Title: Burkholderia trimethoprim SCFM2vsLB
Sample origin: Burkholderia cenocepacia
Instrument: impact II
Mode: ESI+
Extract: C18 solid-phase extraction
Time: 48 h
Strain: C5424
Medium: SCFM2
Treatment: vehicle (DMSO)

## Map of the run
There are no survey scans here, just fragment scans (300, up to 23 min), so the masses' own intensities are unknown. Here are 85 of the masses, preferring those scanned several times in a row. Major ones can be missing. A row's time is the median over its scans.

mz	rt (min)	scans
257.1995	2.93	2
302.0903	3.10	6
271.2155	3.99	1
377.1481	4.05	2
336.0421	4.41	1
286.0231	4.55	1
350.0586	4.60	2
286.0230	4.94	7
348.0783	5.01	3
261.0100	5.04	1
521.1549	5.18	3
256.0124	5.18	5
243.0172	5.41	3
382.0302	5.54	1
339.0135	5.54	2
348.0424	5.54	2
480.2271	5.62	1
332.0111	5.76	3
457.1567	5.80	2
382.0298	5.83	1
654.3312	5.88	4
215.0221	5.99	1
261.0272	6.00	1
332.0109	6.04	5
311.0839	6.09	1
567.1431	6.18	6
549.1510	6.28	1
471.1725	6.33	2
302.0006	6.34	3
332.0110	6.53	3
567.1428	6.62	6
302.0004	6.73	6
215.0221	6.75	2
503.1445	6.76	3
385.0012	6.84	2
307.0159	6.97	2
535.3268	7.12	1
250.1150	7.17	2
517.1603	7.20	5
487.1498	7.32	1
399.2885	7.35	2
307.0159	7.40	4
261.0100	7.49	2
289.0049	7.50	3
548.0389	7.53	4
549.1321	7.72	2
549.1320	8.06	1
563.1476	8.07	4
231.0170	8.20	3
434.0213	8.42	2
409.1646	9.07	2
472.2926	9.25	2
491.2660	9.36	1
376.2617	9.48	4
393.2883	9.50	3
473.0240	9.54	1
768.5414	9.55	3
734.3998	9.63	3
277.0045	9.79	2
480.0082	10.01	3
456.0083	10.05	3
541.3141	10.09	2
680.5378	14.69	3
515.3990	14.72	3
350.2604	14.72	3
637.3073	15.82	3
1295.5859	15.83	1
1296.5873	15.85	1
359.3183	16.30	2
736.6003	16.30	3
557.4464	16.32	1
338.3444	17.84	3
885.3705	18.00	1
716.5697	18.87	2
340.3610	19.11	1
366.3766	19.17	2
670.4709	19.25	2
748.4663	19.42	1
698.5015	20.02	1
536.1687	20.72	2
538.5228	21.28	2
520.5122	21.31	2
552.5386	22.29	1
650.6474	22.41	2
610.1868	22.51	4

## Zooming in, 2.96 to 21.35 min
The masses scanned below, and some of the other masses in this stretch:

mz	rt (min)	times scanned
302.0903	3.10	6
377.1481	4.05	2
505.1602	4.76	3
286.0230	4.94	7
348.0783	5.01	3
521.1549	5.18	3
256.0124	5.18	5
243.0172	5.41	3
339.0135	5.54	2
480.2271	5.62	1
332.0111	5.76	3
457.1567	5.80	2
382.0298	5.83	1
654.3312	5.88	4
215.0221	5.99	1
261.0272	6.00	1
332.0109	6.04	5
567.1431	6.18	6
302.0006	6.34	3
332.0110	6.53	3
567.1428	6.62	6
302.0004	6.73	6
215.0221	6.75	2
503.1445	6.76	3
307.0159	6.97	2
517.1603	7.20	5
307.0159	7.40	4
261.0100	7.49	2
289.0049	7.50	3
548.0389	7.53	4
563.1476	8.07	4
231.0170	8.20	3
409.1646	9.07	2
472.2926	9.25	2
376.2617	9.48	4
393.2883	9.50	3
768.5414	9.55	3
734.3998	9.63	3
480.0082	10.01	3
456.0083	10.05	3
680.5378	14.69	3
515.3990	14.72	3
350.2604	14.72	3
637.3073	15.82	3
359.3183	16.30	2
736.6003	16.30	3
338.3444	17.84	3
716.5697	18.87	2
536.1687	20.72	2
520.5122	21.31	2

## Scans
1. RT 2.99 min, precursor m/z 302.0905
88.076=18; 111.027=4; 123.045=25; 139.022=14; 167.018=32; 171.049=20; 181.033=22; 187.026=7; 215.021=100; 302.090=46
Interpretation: Tentative composition C13H20NO3S2+. (p = 0.60).
Assigned peaks: m/z 88.076 C4H10NO+; m/z 123.045 C7H7O2+ (C6H13NOS2 lost); m/z 139.022 C7H7OS+ (C6H13NO2S lost); m/z 171.049 C8H11O2S+ (C5H9NOS lost); m/z 187.026 C8H11OS2+ (C5H9NO2 lost); m/z 215.021 C9H11O2S2+ (C4H9NO lost); m/z 302.090 C13H20NO3S2+ (precursor)

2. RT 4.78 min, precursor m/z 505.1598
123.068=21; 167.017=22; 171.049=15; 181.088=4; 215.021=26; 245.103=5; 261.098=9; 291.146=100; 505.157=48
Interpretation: Tentative composition C23H29N4O5S2+. (p = 0.53).
Assigned peaks: m/z 167.017 C8H7O2S+; m/z 171.049 C8H11O2S+; m/z 505.157 C23H29N4O5S2+ (precursor)

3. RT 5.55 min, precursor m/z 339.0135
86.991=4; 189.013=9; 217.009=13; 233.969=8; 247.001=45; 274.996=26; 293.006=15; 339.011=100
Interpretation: Tentative composition C13H11N2O5S2+. (p = 0.68).
Assigned peaks: m/z 86.991 C3H3OS+; m/z 247.001 C11H7N2OS2+ (C2H4O4 lost); m/z 274.996 C12H7N2O2S2+ (CH2O2 + H2O lost); m/z 293.006 C12H9N2O3S2+ (CH2O2 lost); m/z 339.011 C13H11N2O5S2+ (precursor)

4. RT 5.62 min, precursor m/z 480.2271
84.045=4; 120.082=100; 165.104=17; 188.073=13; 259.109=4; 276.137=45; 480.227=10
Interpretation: Candidate ion formulas, none certain: C28H35NO4P+, score 0.71. The first would be C28H34NO4P as [M+H]+. If C28H35NO4P+: assigned ions: 120.082 C8H10N+, 84.045 C4H6NO+. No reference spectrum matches.

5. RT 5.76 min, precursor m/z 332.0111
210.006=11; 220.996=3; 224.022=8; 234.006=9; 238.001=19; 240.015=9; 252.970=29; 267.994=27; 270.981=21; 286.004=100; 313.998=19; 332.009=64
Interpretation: Tentative composition C12H14NO4S3+. (p = 0.68).
Assigned peaks: m/z 267.994 C11H10NOS3+ (CH2O2 + H2O lost); m/z 286.004 C11H12NO2S3+ (CH2O2 lost); m/z 313.998 C12H12NO3S3+ (H2O lost); m/z 332.009 C12H14NO4S3+ (precursor)

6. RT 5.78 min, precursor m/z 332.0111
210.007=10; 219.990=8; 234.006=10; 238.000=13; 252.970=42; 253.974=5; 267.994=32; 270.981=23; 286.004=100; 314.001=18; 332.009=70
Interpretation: Tentative composition C12H14NO4S3+. (p = 0.68).
Assigned peaks: m/z 267.994 C11H10NOS3+ (CH2O2 + H2O lost); m/z 286.004 C11H12NO2S3+ (CH2O2 lost); m/z 314.001 C12H12NO3S3+ (H2O lost); m/z 332.009 C12H14NO4S3+ (precursor)

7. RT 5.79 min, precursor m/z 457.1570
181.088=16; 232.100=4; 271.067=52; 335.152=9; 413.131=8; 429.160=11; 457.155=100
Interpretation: Likely formula C22H24N4O5S ([M+H]+, ion C22H25N4O5S+). This scan alone may not settle the call. (p = 0.77).
Assigned peaks: m/z 232.100 C10H18NO3S+; m/z 271.067 C13H11N4OS+ (C9H14O4 lost); m/z 413.131 C20H21N4O4S+ (C2H4O lost); m/z 429.160 C21H25N4O4S+ (CO lost); m/z 457.155 C22H25N4O5S+ (precursor)

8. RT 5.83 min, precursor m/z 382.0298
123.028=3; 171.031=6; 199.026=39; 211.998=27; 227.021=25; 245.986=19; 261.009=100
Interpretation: Candidate ion formulas, none certain: C15H13NO9P+, score 0.24. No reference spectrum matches.

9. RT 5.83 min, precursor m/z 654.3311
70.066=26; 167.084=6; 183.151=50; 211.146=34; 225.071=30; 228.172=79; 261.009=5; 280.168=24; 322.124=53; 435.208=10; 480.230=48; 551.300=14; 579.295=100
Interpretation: Losses from the precursor: C2H5NO2 to 579.295. Low-mass fragments fit 70.066 C4H8N+. Formula: undetermined. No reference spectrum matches.

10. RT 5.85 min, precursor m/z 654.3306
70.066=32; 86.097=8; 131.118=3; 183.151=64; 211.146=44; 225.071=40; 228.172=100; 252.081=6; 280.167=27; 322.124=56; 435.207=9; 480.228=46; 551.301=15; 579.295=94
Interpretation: Losses from the precursor: C2H5NO2 to 579.295. Low-mass fragments fit 86.097 C5H12N+, 70.066 C4H8N+. Formula: undetermined. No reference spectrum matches.

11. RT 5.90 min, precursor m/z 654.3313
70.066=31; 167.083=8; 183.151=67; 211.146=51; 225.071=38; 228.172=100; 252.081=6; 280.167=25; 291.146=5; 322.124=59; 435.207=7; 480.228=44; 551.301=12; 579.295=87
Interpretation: Losses from the precursor: C2H5NO2 to 579.295. Low-mass fragments fit 70.066 C4H8N+. Formula: undetermined. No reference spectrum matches.

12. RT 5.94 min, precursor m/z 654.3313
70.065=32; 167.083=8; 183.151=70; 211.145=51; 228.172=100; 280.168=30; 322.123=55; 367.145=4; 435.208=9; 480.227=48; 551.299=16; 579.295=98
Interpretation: Losses from the precursor: C2H5NO2 to 579.295. Low-mass fragments fit 70.065 C4H8N+. Formula: undetermined. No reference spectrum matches.

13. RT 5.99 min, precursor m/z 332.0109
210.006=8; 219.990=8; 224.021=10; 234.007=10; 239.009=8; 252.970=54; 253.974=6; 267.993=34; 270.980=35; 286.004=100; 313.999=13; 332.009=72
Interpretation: Tentative composition C12H14NO4S3+. (p = 0.68).
Assigned peaks: m/z 234.007 C8H12NOS3+ (C4H2O3 lost); m/z 267.993 C11H10NOS3+ (CH2O2 + H2O lost); m/z 286.004 C11H12NO2S3+ (CH2O2 lost); m/z 313.999 C12H12NO3S3+ (H2O lost); m/z 332.009 C12H14NO4S3+ (precursor)

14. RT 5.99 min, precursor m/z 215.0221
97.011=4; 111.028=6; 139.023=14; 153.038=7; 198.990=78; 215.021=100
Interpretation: Candidate ion formulas, none certain: C5H11O7S+, score 0.75. The first would be C5H10O7S as [M+H]+. If C5H11O7S+: assigned product ions: 198.990 C4H7O7S+, 153.038 C4H9O6+, 139.023 C3H7O6+, 111.028 C2H7O5+. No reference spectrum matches.

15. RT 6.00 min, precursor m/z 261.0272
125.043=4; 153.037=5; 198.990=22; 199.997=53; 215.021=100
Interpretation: Losses from the precursor: CH2O2 to 215.021. Candidate ion formulas, none certain: C6H13O9S+, score 0.16; C10H13O4S2+, score 0.10; C9H10ClN2O5+, score 0.09. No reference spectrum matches.

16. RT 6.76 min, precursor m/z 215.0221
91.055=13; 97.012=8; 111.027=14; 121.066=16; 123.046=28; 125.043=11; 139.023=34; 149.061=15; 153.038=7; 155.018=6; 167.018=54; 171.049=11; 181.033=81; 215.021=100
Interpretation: Losses from the precursor: H2S to 181.033, CH4S to 167.018. Candidate ion formulas, none certain: C5H11O7S+, score 0.40. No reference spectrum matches.

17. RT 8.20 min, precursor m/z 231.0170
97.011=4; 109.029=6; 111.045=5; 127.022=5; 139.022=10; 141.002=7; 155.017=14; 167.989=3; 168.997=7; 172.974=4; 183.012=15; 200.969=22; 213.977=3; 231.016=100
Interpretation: Losses from the precursor: CH4S to 183.012. Candidate ion formulas, none certain: C5H11O8S+, score 0.35. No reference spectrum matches.

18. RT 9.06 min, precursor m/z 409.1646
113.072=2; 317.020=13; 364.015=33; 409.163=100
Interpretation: Tentative composition C22H26NaO6+. Another ion of the same compound would help confirm this.

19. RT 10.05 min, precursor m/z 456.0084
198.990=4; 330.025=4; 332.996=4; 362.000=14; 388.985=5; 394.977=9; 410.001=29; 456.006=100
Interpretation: Losses from the precursor: CH2O2 to 410.001. Candidate ion formulas, none certain: C13H14NO15S+, score 0.09. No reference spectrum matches.

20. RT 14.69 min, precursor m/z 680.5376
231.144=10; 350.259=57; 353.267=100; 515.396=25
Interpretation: Candidate ion formulas, none certain: C40H74NO7+, score 0.10. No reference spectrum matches.

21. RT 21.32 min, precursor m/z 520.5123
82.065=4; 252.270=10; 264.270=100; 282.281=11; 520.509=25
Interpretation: Probably Cer 34:1;O2, C34H67NO3, as [M+H-H2O]+. (p = 0.74).
Assigned peaks: m/z 252.270 C17H34N+; m/z 264.270 C18H34N+; m/z 282.281 C18H36NO+; m/z 520.509 C34H66NO2+ (precursor)

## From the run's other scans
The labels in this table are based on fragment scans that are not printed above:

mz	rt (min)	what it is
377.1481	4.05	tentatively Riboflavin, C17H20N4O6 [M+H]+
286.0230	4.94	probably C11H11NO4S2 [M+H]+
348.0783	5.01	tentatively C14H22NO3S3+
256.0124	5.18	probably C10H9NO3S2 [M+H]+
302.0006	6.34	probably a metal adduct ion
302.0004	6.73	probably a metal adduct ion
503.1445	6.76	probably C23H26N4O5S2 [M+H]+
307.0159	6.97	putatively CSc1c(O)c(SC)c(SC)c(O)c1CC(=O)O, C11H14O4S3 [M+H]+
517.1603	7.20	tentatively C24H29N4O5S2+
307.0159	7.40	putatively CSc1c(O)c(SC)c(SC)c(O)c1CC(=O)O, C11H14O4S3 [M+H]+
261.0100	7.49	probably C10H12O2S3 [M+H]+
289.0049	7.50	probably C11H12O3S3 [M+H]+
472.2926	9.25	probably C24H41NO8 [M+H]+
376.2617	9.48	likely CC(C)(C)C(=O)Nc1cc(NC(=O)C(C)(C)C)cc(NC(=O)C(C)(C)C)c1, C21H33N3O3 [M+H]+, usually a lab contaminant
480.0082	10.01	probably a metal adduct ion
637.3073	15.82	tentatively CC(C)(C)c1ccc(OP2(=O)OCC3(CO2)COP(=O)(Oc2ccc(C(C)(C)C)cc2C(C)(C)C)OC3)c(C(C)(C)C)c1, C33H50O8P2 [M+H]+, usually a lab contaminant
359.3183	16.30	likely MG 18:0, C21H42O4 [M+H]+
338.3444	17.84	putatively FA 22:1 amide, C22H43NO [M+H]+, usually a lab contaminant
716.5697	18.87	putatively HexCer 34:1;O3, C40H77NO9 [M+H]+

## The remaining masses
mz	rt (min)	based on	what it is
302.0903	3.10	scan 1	tentatively C13H20NO3S2+
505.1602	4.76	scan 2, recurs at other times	tentatively C23H29N4O5S2+ (perhaps background, or a peak's tail)
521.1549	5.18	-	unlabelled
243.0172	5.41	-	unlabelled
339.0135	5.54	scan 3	tentatively C13H11N2O5S2+
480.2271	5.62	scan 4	unlabelled
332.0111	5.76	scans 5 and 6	tentatively C12H14NO4S3+
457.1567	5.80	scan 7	probably C22H24N4O5S [M+H]+
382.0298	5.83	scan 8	unlabelled
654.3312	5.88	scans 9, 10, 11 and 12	unlabelled
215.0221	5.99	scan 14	unlabelled
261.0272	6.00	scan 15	unlabelled
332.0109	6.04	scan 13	tentatively C12H14NO4S3+
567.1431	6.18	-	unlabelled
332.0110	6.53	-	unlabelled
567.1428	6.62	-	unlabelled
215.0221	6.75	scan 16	unlabelled
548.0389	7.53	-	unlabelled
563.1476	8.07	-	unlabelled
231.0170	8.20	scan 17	unlabelled
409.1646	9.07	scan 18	tentatively C22H26NaO6+
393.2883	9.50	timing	probably [M+NH4]+ of the molecule that gives 376.2617 (C21H33N3O3), usually a lab contaminant
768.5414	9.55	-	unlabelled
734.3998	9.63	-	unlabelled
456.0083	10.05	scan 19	unlabelled
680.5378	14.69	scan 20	unlabelled
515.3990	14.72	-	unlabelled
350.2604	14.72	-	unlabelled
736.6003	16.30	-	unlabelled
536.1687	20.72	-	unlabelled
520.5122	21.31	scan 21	likely Cer 34:1;O2, C34H67NO3 [M+H-H2O]+

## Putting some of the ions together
- At 9.48 min, 2 masses probably come from one molecule, likely CC(C)(C)C(=O)Nc1cc(NC(=O)C(C)(C)C)cc(NC(=O)C(C)(C)C)c1 (C21H33N3O3), usually a lab contaminant: 376.2617 [M+H]+ and 393.2883 [M+NH4]+.